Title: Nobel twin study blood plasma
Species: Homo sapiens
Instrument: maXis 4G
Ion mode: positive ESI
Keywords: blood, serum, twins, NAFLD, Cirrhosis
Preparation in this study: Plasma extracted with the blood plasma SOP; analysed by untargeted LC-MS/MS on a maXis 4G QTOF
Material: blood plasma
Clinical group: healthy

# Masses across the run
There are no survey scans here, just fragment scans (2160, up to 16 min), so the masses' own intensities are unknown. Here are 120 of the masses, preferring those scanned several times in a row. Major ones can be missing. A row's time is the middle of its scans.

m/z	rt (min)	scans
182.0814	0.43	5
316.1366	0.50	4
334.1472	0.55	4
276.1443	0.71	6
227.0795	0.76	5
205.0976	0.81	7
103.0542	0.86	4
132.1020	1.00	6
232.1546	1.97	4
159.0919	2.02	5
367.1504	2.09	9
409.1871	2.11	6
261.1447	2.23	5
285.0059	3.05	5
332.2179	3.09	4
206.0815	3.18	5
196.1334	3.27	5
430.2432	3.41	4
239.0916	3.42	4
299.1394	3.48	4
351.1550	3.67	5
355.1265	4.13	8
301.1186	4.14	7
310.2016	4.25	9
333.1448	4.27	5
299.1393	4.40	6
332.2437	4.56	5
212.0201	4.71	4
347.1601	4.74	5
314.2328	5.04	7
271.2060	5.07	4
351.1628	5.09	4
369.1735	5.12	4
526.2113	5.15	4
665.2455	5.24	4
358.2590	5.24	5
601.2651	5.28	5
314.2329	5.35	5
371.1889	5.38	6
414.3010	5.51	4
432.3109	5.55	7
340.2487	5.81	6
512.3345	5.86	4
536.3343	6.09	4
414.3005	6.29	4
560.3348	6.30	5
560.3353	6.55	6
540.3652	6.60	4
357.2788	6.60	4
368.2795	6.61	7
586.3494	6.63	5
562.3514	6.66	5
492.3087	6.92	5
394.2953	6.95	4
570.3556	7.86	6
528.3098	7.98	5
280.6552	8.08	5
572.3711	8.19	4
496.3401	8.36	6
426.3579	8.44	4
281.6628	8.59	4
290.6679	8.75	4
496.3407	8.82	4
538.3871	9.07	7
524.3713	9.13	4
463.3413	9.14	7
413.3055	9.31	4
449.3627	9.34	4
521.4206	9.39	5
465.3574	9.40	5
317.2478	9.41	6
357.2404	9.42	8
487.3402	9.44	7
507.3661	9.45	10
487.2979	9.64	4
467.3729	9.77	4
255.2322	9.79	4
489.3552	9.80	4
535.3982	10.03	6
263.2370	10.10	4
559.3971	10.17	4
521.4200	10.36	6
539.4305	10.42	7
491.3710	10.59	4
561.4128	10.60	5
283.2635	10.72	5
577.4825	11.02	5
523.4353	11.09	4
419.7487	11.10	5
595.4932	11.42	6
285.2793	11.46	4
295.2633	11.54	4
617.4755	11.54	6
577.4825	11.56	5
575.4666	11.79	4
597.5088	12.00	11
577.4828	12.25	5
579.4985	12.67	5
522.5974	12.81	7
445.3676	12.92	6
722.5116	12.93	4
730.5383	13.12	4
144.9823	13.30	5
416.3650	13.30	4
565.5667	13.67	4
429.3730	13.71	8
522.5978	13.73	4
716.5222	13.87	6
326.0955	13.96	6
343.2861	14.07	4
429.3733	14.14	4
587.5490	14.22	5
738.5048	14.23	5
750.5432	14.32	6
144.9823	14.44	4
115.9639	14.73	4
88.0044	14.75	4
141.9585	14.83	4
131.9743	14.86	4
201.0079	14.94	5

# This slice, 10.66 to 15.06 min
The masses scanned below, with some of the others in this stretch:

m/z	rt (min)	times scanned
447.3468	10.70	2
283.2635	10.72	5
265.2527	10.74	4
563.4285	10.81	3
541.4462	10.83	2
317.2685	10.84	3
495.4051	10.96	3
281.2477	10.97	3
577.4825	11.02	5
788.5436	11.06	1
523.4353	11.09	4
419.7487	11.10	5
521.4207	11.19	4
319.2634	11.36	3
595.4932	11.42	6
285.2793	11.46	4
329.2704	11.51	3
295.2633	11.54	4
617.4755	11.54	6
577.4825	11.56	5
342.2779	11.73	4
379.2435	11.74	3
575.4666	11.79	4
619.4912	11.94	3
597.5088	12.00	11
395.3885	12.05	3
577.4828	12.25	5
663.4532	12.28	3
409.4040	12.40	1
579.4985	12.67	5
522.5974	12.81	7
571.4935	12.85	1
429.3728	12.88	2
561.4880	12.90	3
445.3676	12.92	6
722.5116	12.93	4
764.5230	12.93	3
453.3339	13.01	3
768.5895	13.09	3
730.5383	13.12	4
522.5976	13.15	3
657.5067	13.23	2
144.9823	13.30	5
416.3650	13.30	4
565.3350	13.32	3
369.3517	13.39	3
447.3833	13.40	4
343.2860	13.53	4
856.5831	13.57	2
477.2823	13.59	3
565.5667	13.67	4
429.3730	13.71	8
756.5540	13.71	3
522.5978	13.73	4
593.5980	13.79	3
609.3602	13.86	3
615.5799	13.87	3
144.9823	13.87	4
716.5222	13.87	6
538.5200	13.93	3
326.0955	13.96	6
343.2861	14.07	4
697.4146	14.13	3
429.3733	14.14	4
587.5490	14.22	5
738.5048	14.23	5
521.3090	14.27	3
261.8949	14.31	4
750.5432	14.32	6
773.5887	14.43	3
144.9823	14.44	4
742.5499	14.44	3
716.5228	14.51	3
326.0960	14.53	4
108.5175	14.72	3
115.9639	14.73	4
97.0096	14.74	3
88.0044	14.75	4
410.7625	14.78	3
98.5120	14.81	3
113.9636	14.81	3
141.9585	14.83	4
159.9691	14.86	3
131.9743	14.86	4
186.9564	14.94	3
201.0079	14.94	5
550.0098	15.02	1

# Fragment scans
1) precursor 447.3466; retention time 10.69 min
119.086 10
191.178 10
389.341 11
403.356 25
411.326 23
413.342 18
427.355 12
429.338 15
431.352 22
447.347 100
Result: C28H47O4+; most likely C28H46O4 as [M+H]+. No structure assigned.

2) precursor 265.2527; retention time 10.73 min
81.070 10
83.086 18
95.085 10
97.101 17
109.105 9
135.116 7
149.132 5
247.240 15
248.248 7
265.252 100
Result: The ion is C18H33O+. This scan alone may not settle the call.
Peak formulas, by exact mass: 265.252 C18H33O+ (precursor); 149.132 C11H17+; 135.116 C10H15+; 97.101 C7H13+; 95.085 C7H11+; 83.086 C6H11+; 81.070 C6H9+

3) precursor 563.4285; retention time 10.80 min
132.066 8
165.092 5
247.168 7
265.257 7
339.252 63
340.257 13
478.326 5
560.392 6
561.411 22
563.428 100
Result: C32H60NaO6+; most likely C32H60O6 as [M+Na]+. No structure assigned. This scan alone may not settle the call.

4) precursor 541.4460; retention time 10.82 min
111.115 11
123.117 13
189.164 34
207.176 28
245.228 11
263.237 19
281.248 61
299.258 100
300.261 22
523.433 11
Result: Appears at about the same time as scan 3, and together they fit one molecule, C32H60O6, as [M+Na]+ there and [M+H]+ here. The ion is then C32H61O6+.
Peak formulas, by exact mass: 299.258 C18H35O3+; 281.248 C18H33O2+; 263.237 C18H31O+; 189.164 C14H21+; 123.117 C9H15+

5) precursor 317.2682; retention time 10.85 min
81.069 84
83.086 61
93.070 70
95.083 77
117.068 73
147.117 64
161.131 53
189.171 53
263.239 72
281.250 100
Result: Best ion formula, uncertain: C18H37O4+.

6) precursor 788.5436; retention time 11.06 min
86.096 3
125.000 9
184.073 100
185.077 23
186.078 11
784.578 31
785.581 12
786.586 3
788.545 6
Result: Best ion formula, uncertain: C42H79NO10P+. This spectrum alone may not be enough to confirm it.
Peak formulas, by exact mass: 788.545 C42H79NO10P+ (precursor); 184.073 C5H15NO4P+; 125.000 C2H6O4P+

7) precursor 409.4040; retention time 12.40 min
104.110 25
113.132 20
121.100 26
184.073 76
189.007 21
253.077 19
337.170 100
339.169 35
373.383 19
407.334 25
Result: Precursor loses 2 H2O to 373.383. Small ions: 113.132 C8H17+.

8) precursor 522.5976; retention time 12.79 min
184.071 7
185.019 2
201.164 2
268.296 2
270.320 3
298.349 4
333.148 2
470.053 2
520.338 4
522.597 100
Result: No confident match or formula.

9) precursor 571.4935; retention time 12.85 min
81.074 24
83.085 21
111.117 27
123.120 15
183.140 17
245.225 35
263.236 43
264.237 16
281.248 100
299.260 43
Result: Best ion formula, uncertain: C34H67O6+.
Peak formulas, by exact mass: 281.248 C18H33O2+; 263.236 C18H31O+; 245.225 C18H29+; 111.117 C8H15+; 83.085 C6H11+

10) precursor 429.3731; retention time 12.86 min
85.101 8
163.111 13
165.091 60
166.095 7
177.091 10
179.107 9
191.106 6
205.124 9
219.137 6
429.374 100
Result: The ion is C29H49O2+. This scan alone may not settle the call.
Peak formulas, by exact mass: 429.374 C29H49O2+ (precursor); 219.137 C14H19O2+; 191.106 C12H15O2+; 179.107 C11H15O2+; 177.091 C11H13O2+; 165.091 C10H13O2+; 163.111 C11H15O+; 85.101 C6H13+

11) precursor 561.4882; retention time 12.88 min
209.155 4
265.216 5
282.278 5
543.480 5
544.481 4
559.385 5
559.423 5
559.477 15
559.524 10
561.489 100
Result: Best ion formula, uncertain: C36H65O4+.

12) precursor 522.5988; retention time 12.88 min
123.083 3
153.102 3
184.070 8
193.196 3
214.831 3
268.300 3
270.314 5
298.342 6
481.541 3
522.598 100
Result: Small ions: 153.102 C8H13N2O+.

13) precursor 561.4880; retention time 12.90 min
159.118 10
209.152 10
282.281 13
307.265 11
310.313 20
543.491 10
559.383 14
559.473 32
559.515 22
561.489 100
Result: Best ion formula, uncertain: C36H65O4+.

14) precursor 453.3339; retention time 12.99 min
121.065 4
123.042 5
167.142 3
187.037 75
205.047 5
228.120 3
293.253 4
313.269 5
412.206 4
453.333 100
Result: Best ion formula, uncertain: C28H46NaO3+. Another ion of the same compound would help confirm this.
Peak formulas, by exact mass: 453.333 C28H46NaO3+ (precursor); 187.037 C9H8NaO3+; 167.142 C9H20NaO+; 123.042 C5H8NaO2+; 121.065 C8H9O+

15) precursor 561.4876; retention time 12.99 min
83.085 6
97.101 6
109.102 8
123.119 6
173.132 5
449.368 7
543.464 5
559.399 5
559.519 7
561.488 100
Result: Best ion formula, uncertain: C36H65O4+.

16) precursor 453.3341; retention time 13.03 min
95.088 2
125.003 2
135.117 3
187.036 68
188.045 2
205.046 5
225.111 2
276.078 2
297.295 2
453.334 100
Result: Best ion formula, uncertain: C28H46NaO3+. Another ion of the same compound would help confirm this.
Peak formulas, by exact mass: 453.334 C28H46NaO3+ (precursor); 187.036 C9H8NaO3+

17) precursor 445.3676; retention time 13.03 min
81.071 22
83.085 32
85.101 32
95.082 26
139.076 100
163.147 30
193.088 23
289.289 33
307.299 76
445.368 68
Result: Small ions: 139.076 C8H11O2+, 85.101 C6H13+, 83.085 C6H11+.

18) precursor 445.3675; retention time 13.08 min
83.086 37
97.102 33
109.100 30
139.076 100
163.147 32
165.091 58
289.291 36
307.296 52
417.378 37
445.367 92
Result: No confident match or formula.

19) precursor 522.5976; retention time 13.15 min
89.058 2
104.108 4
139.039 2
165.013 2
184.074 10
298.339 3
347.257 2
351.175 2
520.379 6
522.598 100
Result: Small ions: 139.039 C7H7O3+.

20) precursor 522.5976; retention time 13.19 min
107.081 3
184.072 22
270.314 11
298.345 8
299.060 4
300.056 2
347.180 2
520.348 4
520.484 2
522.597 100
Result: Small ions: 107.081 C3H11N2O2+.

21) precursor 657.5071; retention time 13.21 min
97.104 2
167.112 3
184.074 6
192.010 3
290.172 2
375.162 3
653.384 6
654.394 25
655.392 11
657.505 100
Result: Best ion formula, uncertain: C39H70NaO6+. This spectrum alone may not be enough to confirm it.

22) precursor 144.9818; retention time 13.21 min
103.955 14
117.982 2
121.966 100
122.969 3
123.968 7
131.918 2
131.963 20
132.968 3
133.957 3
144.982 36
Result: Likely inorganic or metal-containing ion.

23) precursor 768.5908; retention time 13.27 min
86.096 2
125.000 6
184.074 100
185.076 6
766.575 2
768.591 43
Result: Lipid: PC O-36:4 (C44H82NO7P, [M+H]+).
Peak formulas, by exact mass: 768.591 C44H83NO7P+ (precursor); 184.074 C5H15NO4P+; 125.000 C2H6O4P+

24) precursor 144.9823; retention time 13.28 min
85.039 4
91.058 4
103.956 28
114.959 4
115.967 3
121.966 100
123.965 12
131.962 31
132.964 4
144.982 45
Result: Likely inorganic or metal-containing ion.

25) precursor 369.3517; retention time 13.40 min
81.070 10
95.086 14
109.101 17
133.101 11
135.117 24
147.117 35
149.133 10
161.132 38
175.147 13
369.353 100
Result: The ion is C27H45+. Likely class: Steroids and steroid derivatives.
Peak formulas, by exact mass: 369.353 C27H45+ (precursor); 175.147 C13H19+; 161.132 C12H17+; 149.133 C11H17+; 147.117 C11H15+; 135.117 C10H15+; 133.101 C10H13+; 109.101 C8H13+; 95.086 C7H11+; 81.070 C6H9+

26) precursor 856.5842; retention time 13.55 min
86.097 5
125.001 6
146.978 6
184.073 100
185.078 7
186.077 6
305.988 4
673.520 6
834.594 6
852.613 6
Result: C50H83NO8P+; most likely C50H82NO8P as [M+H]+. No structure assigned. Likely class: Glycerophospholipids.
Peak formulas, by exact mass: 673.520 C45H69O4+; 184.073 C5H15NO4P+; 86.097 C5H12N+

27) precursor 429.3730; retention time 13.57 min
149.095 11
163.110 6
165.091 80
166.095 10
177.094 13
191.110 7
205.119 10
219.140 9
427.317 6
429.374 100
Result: The ion is C29H49O2+.
Peak formulas, by exact mass: 429.374 C29H49O2+ (precursor); 165.091 C10H13O2+

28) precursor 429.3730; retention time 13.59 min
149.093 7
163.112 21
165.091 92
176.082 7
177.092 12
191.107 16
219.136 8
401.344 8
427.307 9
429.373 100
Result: The ion is C29H49O2+.
Peak formulas, by exact mass: 429.373 C29H49O2+ (precursor); 191.107 C12H15O2+; 165.091 C10H13O2+; 163.112 C11H15O+

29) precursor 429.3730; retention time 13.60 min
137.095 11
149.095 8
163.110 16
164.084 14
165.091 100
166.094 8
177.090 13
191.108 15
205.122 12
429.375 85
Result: The ion is C29H49O2+.
Peak formulas, by exact mass: 429.375 C29H49O2+ (precursor); 205.122 C13H17O2+; 165.091 C10H13O2+; 149.095 C10H13O+; 137.095 C9H13O+

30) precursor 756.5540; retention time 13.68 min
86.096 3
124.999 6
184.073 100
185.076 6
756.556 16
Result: Lipid: PC 34:3 (C42H78NO8P, [M+H]+). Only the total of carbons and double bonds is known.
Peak formulas, by exact mass: 756.556 C42H79NO8P+ (precursor); 184.073 C5H15NO4P+; 124.999 C2H6O4P+

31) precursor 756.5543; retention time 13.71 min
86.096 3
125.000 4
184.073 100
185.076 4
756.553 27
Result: phosphatidylcholine; PC 34:3; C42H78NO8P; [M+H]+.
Peak formulas, by exact mass: 756.553 C42H79NO8P+ (precursor); 184.073 C5H15NO4P+; 125.000 C2H6O4P+

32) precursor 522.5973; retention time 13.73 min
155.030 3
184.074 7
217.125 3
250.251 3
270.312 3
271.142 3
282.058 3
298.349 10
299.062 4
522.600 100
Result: Unassigned.

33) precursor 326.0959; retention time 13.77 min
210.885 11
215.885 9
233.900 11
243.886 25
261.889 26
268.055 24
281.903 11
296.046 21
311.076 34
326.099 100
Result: Unknown.

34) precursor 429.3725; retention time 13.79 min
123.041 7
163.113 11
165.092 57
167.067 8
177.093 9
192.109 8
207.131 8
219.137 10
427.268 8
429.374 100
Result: The ion is C29H49O2+.

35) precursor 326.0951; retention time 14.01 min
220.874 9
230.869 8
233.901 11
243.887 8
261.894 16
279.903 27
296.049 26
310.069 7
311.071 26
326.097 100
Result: The ion is C17H16N3O2S+. This scan alone may not settle the call.

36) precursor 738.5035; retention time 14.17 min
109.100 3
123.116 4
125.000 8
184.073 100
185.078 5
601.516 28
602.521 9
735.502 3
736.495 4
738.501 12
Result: Best ion formula, uncertain: C39H74NNaO8P+. Likely class: Glycerophospholipids.
Peak formulas, by exact mass: 738.501 C39H74NNaO8P+ (precursor); 601.516 C37H70NaO4+

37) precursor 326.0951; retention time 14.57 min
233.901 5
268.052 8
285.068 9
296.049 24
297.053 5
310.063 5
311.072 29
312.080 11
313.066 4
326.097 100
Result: Best ion formula, uncertain: C17H16N3O2S+. This scan alone may not settle the call.
Peak formulas, by exact mass: 326.097 C17H16N3O2S+ (precursor); 312.080 C16H14N3O2S+ (loss of CH2); 311.072 C16H13N3O2S+•; 296.049 C15H10N3O2S+ (loss of C2H6); 285.068 C15H13N2O2S+ (loss of C2H3N)

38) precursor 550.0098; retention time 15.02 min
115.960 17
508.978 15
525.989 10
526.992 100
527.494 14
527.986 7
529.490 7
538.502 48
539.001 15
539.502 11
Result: Likely inorganic or metal-containing ion. This scan alone may not settle the call.

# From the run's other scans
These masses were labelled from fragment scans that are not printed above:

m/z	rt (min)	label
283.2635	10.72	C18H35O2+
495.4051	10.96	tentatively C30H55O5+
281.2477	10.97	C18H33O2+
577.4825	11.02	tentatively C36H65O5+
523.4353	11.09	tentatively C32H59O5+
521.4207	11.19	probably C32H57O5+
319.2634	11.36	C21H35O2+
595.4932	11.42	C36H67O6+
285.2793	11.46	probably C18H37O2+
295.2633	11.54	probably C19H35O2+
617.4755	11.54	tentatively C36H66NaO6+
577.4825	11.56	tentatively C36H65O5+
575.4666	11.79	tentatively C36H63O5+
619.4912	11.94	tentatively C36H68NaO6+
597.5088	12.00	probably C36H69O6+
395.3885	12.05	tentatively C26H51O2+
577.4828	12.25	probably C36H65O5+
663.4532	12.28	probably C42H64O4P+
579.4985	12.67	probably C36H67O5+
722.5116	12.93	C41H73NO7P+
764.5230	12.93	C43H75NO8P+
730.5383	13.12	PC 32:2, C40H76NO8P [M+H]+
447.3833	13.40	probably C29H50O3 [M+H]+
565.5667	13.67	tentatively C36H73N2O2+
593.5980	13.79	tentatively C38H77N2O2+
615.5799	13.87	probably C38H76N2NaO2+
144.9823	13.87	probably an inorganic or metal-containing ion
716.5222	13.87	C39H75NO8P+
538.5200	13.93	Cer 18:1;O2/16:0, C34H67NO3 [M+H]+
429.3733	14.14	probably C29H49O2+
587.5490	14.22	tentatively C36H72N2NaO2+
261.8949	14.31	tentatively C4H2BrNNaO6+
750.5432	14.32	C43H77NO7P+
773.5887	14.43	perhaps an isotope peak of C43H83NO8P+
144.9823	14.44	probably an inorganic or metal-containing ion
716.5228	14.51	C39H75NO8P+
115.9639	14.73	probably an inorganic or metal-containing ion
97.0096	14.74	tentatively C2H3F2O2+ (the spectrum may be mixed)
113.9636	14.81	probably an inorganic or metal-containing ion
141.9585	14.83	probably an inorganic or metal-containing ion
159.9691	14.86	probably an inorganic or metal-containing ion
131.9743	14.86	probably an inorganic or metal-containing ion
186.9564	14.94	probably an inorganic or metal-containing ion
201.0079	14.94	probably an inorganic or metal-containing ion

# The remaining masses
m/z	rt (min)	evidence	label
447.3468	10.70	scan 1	probably C28H46O4 [M+H]+
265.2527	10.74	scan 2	probably C18H33O+
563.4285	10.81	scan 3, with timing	probably [M+Na]+ of the molecule that gives 541.4462 (C32H60O6)
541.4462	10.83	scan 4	probably C32H60O6 [M+H]+
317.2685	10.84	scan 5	tentatively C18H37O4+
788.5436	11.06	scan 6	tentatively C42H79NO10P+
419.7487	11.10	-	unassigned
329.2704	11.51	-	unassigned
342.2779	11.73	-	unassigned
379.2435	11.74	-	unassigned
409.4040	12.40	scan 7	unassigned
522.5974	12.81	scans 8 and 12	unassigned
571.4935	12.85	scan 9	tentatively C34H67O6+
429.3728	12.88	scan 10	probably C29H49O2+
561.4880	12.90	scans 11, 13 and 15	tentatively C36H65O4+
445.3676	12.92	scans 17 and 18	unassigned
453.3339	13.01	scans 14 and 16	tentatively C28H46NaO3+
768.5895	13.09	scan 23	PC O-36:4, C44H82NO7P [M+H]+
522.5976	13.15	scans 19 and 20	unassigned
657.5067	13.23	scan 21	tentatively C39H70NaO6+
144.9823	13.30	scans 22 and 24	probably an inorganic or metal-containing ion
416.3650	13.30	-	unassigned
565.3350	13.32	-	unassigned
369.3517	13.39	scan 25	C27H45+
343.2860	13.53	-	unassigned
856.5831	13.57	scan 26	probably C50H82NO8P [M+H]+
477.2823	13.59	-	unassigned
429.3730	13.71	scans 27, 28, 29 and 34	C29H49O2+
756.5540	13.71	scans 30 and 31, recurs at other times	PC 34:3, C42H78NO8P [M+H]+ (perhaps background, or a peak's tail)
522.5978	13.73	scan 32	unassigned
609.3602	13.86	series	likely an ethoxylated polymer, one of a series 44.026 Da apart in neutral mass
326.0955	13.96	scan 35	probably C17H16N3O2S+
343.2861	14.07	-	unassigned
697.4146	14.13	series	likely an ethoxylated polymer, one of a series 44.026 Da apart in neutral mass
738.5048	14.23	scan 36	tentatively C39H74NNaO8P+
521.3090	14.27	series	likely an ethoxylated polymer, one of a series 44.026 Da apart in neutral mass
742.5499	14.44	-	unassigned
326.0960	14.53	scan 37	tentatively C17H16N3O2S+
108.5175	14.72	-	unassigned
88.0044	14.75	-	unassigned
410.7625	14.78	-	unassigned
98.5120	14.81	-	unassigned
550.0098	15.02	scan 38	probably an inorganic or metal-containing ion

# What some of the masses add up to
- At 10.83 min, 2 masses probably come from one molecule, C32H60O6: 541.4462 [M+H]+ and 563.4285 [M+Na]+.